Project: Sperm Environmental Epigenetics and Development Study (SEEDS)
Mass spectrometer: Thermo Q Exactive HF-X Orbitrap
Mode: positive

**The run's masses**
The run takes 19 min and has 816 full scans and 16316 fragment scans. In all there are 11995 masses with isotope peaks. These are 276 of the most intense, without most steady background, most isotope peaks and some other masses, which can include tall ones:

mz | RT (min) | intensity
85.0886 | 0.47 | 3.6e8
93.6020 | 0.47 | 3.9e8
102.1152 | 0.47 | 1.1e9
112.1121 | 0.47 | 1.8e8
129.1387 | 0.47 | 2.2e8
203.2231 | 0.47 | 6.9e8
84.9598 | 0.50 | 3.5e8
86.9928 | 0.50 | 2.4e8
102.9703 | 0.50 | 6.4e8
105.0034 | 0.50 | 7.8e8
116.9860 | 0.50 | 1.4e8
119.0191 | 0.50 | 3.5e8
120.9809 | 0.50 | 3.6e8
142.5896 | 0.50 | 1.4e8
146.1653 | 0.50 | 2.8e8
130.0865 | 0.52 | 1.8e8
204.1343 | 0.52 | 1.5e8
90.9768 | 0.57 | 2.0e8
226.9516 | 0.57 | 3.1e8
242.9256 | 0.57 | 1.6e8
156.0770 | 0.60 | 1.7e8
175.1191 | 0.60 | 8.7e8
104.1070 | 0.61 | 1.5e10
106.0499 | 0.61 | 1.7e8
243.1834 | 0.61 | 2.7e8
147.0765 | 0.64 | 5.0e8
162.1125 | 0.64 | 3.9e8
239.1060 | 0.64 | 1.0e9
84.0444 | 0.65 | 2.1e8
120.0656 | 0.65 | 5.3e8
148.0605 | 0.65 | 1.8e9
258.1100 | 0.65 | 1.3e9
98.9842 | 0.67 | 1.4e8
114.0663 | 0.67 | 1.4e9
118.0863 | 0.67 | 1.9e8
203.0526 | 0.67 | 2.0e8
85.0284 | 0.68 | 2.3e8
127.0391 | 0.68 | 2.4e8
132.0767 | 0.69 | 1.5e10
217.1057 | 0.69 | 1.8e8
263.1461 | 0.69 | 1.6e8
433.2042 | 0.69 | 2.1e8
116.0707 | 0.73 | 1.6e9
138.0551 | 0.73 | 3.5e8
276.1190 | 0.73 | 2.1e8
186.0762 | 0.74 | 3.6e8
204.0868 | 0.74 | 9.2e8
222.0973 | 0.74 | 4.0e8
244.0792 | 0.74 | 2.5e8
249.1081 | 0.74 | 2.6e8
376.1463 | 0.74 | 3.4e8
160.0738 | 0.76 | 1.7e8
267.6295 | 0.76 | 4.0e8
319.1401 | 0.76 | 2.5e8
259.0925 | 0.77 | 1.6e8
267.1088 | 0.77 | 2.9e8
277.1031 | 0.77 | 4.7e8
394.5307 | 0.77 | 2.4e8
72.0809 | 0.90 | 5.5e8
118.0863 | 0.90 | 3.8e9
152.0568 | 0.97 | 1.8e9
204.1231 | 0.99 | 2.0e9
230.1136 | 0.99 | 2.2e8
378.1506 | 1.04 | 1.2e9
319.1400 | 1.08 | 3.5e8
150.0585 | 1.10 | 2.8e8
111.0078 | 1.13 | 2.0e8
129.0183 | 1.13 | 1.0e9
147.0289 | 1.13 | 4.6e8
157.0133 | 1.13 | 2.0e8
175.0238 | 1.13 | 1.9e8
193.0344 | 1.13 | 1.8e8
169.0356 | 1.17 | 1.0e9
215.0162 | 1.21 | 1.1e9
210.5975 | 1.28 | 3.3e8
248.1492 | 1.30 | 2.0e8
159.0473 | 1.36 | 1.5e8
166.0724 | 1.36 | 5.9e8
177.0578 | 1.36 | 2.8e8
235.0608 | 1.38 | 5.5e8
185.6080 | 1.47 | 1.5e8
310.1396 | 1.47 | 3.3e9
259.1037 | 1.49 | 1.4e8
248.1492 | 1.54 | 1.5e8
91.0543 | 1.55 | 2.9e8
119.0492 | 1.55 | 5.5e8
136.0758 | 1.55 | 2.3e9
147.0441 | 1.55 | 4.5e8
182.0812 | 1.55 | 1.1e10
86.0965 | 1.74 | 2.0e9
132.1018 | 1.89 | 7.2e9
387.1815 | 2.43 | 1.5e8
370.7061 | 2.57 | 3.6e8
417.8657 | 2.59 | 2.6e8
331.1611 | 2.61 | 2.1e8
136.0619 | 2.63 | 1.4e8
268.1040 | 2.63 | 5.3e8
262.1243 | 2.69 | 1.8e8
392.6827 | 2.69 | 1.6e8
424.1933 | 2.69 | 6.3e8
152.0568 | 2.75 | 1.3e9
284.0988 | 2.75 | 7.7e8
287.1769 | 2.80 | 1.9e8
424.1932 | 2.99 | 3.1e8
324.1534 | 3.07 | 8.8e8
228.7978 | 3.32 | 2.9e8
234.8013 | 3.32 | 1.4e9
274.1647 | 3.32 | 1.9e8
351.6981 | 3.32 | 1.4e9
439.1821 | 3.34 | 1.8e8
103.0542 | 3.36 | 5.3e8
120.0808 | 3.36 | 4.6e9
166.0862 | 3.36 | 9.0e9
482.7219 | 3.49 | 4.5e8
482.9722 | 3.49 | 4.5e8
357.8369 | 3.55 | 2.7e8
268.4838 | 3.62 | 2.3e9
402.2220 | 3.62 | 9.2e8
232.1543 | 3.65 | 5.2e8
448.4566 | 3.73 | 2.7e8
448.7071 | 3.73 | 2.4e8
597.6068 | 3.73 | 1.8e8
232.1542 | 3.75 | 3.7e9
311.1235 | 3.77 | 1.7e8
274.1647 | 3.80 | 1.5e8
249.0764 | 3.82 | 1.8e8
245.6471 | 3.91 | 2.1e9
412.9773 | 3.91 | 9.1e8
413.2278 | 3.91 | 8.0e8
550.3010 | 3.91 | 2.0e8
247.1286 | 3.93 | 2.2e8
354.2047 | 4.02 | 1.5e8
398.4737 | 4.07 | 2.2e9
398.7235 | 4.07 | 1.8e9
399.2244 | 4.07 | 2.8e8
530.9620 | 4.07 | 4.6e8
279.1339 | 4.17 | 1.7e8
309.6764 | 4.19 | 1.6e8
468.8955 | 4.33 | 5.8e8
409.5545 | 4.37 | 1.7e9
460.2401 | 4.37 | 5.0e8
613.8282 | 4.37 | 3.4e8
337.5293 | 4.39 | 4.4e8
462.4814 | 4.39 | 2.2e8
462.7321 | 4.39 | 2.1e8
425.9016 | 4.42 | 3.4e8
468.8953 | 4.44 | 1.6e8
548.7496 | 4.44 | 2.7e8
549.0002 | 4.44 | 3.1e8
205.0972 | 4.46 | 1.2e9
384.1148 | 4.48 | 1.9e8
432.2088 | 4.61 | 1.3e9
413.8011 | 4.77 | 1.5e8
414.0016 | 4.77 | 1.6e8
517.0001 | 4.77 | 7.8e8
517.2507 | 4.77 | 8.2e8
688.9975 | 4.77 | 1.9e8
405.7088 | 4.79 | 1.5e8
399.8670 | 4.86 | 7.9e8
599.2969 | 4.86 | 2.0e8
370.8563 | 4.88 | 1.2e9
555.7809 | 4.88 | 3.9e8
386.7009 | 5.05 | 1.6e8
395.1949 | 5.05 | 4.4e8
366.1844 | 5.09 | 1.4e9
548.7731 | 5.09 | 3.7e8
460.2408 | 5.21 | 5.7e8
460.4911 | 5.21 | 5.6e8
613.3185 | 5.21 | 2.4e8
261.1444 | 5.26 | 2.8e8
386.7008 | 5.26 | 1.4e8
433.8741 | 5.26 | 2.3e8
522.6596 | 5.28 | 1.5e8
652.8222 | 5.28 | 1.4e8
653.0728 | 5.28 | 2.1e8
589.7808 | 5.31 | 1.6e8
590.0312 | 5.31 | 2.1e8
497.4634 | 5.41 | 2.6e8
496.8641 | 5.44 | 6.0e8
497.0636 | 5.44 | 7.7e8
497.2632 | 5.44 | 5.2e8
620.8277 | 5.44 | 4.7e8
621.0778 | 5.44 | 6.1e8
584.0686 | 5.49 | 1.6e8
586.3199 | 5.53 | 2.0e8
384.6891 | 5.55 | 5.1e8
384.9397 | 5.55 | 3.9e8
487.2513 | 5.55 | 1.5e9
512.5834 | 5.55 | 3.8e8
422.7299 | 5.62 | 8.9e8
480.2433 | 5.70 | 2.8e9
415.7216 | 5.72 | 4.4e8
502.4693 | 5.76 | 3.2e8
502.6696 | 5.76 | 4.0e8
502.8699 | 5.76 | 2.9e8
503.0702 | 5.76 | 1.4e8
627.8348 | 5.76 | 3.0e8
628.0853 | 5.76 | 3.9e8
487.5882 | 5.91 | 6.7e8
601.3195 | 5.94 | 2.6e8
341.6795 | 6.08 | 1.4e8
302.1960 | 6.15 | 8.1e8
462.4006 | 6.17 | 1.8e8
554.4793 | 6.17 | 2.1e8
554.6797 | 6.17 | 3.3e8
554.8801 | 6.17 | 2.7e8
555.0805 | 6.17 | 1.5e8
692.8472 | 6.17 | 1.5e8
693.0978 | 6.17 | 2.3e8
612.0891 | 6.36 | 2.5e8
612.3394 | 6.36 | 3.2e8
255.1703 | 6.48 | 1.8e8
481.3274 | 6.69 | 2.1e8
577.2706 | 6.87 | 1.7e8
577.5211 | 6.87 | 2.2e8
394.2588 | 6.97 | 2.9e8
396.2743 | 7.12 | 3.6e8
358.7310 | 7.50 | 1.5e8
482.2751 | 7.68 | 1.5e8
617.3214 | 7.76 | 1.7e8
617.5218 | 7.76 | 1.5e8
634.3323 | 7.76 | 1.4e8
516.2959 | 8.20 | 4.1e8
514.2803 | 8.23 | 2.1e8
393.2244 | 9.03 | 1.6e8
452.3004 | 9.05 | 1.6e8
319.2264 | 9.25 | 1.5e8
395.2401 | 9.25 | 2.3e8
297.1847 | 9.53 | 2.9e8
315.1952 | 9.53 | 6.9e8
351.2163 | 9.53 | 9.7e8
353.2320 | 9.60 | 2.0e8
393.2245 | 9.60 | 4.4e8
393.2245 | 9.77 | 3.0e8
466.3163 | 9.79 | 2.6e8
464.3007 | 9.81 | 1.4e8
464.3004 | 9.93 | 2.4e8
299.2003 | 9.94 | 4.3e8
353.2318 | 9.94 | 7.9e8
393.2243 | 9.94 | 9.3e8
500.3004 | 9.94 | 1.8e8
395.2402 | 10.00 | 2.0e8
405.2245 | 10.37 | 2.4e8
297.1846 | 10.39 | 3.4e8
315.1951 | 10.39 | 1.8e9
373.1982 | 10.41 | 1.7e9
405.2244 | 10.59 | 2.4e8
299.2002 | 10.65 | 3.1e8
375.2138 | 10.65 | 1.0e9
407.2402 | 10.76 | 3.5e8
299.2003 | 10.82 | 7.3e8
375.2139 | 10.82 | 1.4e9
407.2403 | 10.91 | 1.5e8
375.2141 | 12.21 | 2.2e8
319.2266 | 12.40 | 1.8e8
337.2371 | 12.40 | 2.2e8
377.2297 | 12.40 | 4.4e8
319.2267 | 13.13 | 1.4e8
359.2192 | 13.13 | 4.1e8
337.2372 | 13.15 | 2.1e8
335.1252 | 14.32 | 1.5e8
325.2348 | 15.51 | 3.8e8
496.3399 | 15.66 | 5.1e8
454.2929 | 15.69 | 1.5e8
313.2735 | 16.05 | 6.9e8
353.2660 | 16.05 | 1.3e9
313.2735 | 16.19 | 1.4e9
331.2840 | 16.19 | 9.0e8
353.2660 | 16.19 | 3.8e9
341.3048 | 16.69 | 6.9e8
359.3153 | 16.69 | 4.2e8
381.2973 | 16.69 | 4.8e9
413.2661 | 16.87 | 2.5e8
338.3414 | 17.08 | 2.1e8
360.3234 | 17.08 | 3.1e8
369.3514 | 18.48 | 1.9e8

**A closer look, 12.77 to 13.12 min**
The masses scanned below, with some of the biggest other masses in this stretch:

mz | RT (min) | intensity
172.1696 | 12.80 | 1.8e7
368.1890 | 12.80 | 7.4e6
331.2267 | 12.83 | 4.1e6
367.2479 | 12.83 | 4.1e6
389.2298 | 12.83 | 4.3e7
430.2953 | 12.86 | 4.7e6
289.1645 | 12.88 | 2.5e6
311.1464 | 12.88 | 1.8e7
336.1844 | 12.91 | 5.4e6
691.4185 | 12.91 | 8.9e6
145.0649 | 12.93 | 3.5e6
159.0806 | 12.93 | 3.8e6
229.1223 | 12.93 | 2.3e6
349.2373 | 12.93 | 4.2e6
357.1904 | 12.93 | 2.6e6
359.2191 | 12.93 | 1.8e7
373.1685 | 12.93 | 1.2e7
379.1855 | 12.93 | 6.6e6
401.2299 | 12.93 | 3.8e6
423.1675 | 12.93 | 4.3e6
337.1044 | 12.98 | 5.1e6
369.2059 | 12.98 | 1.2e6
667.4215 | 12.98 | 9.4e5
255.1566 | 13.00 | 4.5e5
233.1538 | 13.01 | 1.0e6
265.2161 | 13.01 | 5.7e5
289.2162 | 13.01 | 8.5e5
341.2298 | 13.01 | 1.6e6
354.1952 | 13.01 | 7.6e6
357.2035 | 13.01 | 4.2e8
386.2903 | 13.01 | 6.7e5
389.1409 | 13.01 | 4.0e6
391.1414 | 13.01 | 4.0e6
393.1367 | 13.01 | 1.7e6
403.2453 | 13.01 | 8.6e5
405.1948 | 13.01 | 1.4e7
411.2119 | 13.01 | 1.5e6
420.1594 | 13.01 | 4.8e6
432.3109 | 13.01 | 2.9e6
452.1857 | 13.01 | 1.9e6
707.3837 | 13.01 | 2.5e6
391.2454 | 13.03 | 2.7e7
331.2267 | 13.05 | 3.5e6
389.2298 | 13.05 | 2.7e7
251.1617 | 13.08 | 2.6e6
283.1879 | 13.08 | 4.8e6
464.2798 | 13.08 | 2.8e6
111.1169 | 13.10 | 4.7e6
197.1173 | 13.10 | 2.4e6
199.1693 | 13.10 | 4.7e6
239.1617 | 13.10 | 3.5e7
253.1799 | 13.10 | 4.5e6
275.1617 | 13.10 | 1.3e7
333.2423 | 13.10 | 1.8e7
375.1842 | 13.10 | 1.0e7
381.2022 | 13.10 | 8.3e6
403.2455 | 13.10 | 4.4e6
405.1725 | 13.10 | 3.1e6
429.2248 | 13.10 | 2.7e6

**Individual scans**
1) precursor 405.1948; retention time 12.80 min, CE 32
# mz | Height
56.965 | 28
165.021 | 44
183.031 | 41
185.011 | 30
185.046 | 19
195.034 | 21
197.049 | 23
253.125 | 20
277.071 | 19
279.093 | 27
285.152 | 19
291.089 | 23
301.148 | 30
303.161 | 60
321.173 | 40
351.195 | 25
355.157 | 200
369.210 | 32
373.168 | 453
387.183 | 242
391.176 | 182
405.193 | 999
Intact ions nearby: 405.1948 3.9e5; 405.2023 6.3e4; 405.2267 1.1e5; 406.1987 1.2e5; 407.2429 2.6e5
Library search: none. Formula candidates: C20H26FN4O4+ 0.46. Mass differences fit H2O to 387.183, CH4O to 373.168.

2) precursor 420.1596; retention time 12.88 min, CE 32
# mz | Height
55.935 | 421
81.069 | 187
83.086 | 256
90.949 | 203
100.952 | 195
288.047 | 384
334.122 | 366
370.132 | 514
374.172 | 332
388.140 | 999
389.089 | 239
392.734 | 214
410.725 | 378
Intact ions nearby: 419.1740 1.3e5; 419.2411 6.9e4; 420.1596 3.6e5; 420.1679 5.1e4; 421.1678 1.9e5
Likely iron adduct ion: FeC18H35NO4Cl+. A better scan would help confirm this.

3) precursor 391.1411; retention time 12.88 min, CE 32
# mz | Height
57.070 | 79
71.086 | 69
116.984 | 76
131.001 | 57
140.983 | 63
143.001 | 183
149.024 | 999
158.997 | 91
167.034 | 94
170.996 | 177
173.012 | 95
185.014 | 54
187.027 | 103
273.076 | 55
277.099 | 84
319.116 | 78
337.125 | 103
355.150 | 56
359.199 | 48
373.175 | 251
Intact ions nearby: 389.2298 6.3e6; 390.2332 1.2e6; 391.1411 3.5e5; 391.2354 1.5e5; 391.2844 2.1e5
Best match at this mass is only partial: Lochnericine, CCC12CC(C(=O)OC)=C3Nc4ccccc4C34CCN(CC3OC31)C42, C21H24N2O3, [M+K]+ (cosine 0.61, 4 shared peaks). No formula scored well. Small ions: 71.086 C5H11+, 57.070 C4H9+. The spectrum may be mixed.

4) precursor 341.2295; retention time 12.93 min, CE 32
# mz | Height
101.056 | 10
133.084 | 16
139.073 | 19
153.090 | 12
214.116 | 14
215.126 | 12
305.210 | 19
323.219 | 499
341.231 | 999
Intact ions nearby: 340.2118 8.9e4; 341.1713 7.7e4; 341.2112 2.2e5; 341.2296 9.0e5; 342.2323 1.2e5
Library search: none. Formula candidates: C17H34NaO5+ 0.22. Mass differences fit H2O to 323.219.

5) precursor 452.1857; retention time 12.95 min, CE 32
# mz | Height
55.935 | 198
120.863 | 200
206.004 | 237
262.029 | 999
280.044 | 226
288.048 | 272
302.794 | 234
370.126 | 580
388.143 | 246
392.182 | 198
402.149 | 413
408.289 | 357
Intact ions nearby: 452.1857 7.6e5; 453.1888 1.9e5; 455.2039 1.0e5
Likely iron adduct ion: FeC17H37N4O4Cl+. A better scan would help confirm this.

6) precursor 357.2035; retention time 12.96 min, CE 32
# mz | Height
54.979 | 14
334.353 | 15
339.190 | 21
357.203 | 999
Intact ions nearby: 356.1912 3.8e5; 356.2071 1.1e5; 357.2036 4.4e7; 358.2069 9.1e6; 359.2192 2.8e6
Ion formula C20H30NaO4+; adduct and structure open. This ion alone may not settle the call.

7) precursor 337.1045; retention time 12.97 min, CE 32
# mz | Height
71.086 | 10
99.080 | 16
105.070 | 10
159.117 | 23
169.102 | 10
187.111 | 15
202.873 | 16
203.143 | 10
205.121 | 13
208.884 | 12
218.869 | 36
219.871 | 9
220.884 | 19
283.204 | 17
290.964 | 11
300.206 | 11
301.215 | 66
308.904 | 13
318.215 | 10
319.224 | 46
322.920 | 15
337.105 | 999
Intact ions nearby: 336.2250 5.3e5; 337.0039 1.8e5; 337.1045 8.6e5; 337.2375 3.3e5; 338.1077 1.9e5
Ion formula C18H18NaO5+; adduct and structure open. This ion alone may not settle the call. The spectrum may be mixed.

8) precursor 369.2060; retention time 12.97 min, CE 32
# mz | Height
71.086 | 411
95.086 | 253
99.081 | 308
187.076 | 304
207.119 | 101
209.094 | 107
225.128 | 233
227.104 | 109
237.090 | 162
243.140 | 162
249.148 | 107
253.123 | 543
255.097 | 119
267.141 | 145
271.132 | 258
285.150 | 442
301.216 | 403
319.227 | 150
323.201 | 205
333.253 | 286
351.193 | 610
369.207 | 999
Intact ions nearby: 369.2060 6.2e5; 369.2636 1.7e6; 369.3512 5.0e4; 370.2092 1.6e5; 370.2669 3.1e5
Ion formula C23H29O4+; adduct and structure open. The spectrum may be mixed.
Fragment ions:
- 71.086 C5H11+
- 95.086 C7H11+
- 99.081 C6H11O+
- 187.076 C12H11O2+
- 225.128 C16H17O+
- 237.090 C16H13O2+
- 249.148 C15H21O3+
- 253.123 C17H17O2+
- 285.150 C18H21O3+ loss of C5H8O
- 323.201 C22H27O2+ loss of CH2O2
- 369.207 precursor

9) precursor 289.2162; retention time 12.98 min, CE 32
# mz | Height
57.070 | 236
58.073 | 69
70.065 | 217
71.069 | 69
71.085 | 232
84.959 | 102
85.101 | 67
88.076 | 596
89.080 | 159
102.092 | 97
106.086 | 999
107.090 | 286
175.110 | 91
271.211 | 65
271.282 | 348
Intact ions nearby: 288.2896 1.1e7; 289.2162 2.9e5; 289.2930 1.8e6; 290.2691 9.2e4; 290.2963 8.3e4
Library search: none. No formula scored well. Small ions: 88.076 C4H10NO+, 71.085 C5H11+, 70.065 C4H8N+, 57.070 C4H9+. Commonly read as 70.065 (proline immonium), though other structures fit. The spectrum may be mixed.

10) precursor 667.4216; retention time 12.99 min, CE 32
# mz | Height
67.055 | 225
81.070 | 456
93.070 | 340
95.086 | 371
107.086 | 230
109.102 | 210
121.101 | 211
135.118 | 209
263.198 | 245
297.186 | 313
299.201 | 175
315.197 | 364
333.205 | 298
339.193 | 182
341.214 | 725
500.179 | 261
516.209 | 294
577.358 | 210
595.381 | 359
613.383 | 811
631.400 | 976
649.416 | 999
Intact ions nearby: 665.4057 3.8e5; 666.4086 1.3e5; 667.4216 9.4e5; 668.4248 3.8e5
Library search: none. No formula scored well. Mass differences fit 2 H2O to 631.400. Small ions: 121.101 C9H13+, 109.102 C8H13+, 107.086 C8H11+, 95.086 C7H11+, 93.070 C7H9+, 81.070 C6H9+, 67.055 C5H7+.

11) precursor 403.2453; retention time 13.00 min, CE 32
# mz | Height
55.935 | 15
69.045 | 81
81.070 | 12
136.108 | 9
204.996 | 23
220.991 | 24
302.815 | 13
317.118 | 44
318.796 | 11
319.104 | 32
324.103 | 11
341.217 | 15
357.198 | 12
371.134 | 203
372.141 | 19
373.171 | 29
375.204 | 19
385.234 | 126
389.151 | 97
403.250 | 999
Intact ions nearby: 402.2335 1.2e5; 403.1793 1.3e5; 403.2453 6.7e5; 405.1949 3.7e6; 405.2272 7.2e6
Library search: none. No formula scored well. Mass differences fit H2O to 385.234. Small ions: 81.070 C6H9+, 69.045 C3H5N2+.

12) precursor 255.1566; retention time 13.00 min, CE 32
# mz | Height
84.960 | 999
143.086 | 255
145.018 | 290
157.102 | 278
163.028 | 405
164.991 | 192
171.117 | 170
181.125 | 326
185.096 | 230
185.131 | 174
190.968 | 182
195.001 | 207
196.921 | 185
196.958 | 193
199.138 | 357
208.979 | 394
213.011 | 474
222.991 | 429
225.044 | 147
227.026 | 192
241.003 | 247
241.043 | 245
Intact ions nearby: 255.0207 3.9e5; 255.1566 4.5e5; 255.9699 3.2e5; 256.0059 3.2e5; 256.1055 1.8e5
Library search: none. No formula scored well. The spectrum may be mixed.

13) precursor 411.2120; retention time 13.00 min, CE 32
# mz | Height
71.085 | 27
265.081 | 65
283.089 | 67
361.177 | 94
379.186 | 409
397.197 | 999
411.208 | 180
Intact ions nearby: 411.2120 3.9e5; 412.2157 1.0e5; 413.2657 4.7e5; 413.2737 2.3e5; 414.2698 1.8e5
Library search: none. No formula scored well. Mass differences fit CH4O to 379.186.

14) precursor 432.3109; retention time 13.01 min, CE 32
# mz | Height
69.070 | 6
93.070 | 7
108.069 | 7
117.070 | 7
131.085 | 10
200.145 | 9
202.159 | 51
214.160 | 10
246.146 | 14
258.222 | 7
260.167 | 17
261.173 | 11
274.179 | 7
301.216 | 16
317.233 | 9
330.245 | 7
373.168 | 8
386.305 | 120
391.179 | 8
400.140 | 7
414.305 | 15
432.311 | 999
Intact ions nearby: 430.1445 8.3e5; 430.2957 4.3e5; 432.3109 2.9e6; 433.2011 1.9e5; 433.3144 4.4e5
Likely formula C26H41NO4 ([M+H]+, ion C26H42NO4+).
Fragment ions:
- 69.070 C5H9+
- 93.070 C7H9+
- 117.070 C9H9+
- 131.085 C10H11+
- 202.159 C14H20N+
- 258.222 C18H28N+
- 274.179 C17H24NO2+
- 301.216 C20H29O2+
- 386.305 C25H40NO2+ loss of CH2O2
- 432.311 precursor

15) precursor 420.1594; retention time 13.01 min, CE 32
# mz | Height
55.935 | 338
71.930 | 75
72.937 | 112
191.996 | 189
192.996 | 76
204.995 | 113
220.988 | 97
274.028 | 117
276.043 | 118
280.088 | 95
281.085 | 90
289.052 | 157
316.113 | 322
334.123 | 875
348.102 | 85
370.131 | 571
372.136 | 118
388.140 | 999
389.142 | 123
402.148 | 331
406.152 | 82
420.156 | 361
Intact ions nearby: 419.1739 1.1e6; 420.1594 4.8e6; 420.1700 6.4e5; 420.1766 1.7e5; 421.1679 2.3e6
Likely iron adduct ion: FeC18H35NO4Cl+.

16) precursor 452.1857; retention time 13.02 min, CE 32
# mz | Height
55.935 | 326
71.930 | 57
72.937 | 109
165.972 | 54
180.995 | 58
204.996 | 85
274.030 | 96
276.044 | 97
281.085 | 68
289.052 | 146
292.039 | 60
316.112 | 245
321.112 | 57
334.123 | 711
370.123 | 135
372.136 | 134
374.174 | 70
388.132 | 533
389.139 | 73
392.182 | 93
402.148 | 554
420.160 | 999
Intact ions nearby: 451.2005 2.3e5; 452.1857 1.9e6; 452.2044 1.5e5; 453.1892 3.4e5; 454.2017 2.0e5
Likely iron adduct ion: FeC17H37N4O4Cl+.

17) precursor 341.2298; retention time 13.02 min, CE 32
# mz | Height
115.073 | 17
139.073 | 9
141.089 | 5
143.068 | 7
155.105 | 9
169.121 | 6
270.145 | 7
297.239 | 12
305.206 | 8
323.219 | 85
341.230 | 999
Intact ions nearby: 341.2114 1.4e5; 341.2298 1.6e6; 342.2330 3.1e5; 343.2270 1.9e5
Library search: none. Formula candidates: C17H34NaO5+ 0.31. Mass differences fit H2O to 323.219.

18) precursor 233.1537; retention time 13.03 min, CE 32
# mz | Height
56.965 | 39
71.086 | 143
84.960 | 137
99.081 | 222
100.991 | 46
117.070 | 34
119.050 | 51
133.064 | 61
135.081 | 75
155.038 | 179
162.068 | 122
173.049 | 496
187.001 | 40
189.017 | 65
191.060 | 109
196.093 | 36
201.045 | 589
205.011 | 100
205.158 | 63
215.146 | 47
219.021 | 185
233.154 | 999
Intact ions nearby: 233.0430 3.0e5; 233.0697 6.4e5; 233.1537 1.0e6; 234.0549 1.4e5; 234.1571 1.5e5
Ion formula probably C15H21O2+. Much of the strong signal is not assigned to this ion.

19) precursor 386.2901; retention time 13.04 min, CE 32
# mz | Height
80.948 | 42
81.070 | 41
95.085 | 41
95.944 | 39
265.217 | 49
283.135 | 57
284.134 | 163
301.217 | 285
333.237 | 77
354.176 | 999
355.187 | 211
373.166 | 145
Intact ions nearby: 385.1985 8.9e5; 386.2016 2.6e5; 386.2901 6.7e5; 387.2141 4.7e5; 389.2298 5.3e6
Ion formula probably C21H40NO5+. This ion alone may not settle the call. Much of the strong signal is not assigned to this ion.

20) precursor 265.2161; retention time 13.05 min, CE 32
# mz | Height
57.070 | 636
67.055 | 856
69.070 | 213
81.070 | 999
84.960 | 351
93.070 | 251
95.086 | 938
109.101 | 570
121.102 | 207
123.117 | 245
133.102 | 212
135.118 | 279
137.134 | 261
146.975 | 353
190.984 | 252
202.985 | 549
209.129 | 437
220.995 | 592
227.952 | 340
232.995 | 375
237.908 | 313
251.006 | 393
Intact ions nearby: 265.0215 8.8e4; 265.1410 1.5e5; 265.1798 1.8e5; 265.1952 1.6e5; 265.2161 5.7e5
Ion formula probably C17H29O2+. This spectrum alone may not be enough to confirm it. The spectrum may be mixed.
Fragment ions:
- 57.070 C4H9+
- 67.055 C5H7+
- 69.070 C5H9+
- 81.070 C6H9+
- 93.070 C7H9+
- 95.086 C7H11+
- 109.101 C8H13+
- 121.102 C9H13+
- 123.117 C9H15+
- 133.102 C10H13+
- 135.118 C10H15+

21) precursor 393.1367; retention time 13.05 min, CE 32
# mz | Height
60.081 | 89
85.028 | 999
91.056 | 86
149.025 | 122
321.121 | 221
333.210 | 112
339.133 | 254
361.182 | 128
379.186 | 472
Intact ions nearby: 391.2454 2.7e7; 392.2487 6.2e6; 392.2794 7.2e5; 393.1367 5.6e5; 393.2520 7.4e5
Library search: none. No formula scored well. Small ions: 85.028 C4H5O2+, 60.081 C3H10N+. Commonly read as 85.028 (the acylcarnitine marker), though other structures fit. The spectrum may be mixed.

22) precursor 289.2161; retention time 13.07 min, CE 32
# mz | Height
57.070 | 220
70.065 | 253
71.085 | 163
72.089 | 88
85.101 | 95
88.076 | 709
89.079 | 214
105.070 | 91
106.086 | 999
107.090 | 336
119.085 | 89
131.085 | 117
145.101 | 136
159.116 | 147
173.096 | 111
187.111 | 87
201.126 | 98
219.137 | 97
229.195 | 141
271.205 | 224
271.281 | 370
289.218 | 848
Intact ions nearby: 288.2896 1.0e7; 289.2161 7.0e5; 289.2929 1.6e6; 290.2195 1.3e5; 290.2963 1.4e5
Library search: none. No formula scored well. Small ions: 145.101 C11H13+, 105.070 C8H9+, 88.076 C4H10NO+, 85.101 C6H13+, 71.085 C5H11+, 70.065 C4H8N+, 57.070 C4H9+. Commonly read as 70.065 (proline immonium), though other structures fit. The spectrum may be mixed.

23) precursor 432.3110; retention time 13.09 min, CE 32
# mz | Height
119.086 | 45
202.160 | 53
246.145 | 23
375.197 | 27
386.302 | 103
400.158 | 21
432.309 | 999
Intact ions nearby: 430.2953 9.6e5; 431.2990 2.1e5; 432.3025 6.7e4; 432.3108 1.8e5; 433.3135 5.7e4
Likely formula C26H41NO4 ([M+H]+, ion C26H42NO4+).

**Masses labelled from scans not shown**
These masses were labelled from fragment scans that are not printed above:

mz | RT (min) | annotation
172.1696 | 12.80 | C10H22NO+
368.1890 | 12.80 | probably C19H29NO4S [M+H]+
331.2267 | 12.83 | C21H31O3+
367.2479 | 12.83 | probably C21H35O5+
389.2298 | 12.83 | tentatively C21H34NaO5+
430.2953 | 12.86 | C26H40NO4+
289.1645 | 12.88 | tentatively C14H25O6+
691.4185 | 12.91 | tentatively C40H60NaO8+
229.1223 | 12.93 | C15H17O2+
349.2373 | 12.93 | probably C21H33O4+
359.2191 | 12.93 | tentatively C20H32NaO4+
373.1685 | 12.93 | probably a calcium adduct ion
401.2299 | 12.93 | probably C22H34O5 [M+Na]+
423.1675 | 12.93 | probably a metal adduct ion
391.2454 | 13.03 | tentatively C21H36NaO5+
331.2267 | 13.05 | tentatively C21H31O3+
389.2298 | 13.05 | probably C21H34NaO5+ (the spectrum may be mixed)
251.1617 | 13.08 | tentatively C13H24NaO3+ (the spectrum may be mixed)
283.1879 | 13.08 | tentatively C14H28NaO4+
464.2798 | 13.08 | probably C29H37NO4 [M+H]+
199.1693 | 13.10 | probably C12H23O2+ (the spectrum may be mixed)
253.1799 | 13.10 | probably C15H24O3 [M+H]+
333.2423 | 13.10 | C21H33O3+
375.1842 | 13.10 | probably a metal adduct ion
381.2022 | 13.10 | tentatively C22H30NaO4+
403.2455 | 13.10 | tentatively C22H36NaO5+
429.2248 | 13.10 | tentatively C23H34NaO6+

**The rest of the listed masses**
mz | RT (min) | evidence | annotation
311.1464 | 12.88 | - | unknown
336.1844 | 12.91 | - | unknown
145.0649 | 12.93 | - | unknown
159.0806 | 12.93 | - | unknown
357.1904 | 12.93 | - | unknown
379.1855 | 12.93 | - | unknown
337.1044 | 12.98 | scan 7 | probably C18H18NaO5+ (the spectrum may be mixed)
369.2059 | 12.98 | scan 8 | C23H29O4+ (the spectrum may be mixed)
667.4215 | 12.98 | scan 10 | unknown
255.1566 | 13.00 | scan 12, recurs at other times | unknown (perhaps background, or a peak's tail)
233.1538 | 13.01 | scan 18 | tentatively C15H21O2+ (the spectrum may be mixed)
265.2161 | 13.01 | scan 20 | tentatively C17H29O2+ (the spectrum may be mixed)
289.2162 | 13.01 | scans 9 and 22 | unknown
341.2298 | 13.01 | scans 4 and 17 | unknown
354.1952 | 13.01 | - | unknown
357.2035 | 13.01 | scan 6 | probably C20H30NaO4+
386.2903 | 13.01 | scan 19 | tentatively C21H40NO5+ (the spectrum may be mixed)
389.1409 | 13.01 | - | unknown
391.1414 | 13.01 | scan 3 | unknown
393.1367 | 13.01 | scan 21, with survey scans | probably an isotope peak of 391.1414
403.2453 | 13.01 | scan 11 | unknown
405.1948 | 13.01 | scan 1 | unknown
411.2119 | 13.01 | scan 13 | unknown
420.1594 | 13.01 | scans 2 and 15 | probably an iron adduct ion
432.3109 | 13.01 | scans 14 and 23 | probably C26H41NO4 [M+H]+
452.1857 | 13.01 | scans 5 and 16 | probably an iron adduct ion
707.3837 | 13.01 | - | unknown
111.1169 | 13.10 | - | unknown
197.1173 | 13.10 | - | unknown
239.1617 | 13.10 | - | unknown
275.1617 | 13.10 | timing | probably [M+Na]+ of the molecule that gives 253.1799 (C15H24O3)
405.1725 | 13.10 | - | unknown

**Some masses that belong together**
- At 13.10 min, 2 masses probably come from one molecule, C15H24O3: 253.1799 [M+H]+ and 275.1617 [M+Na]+.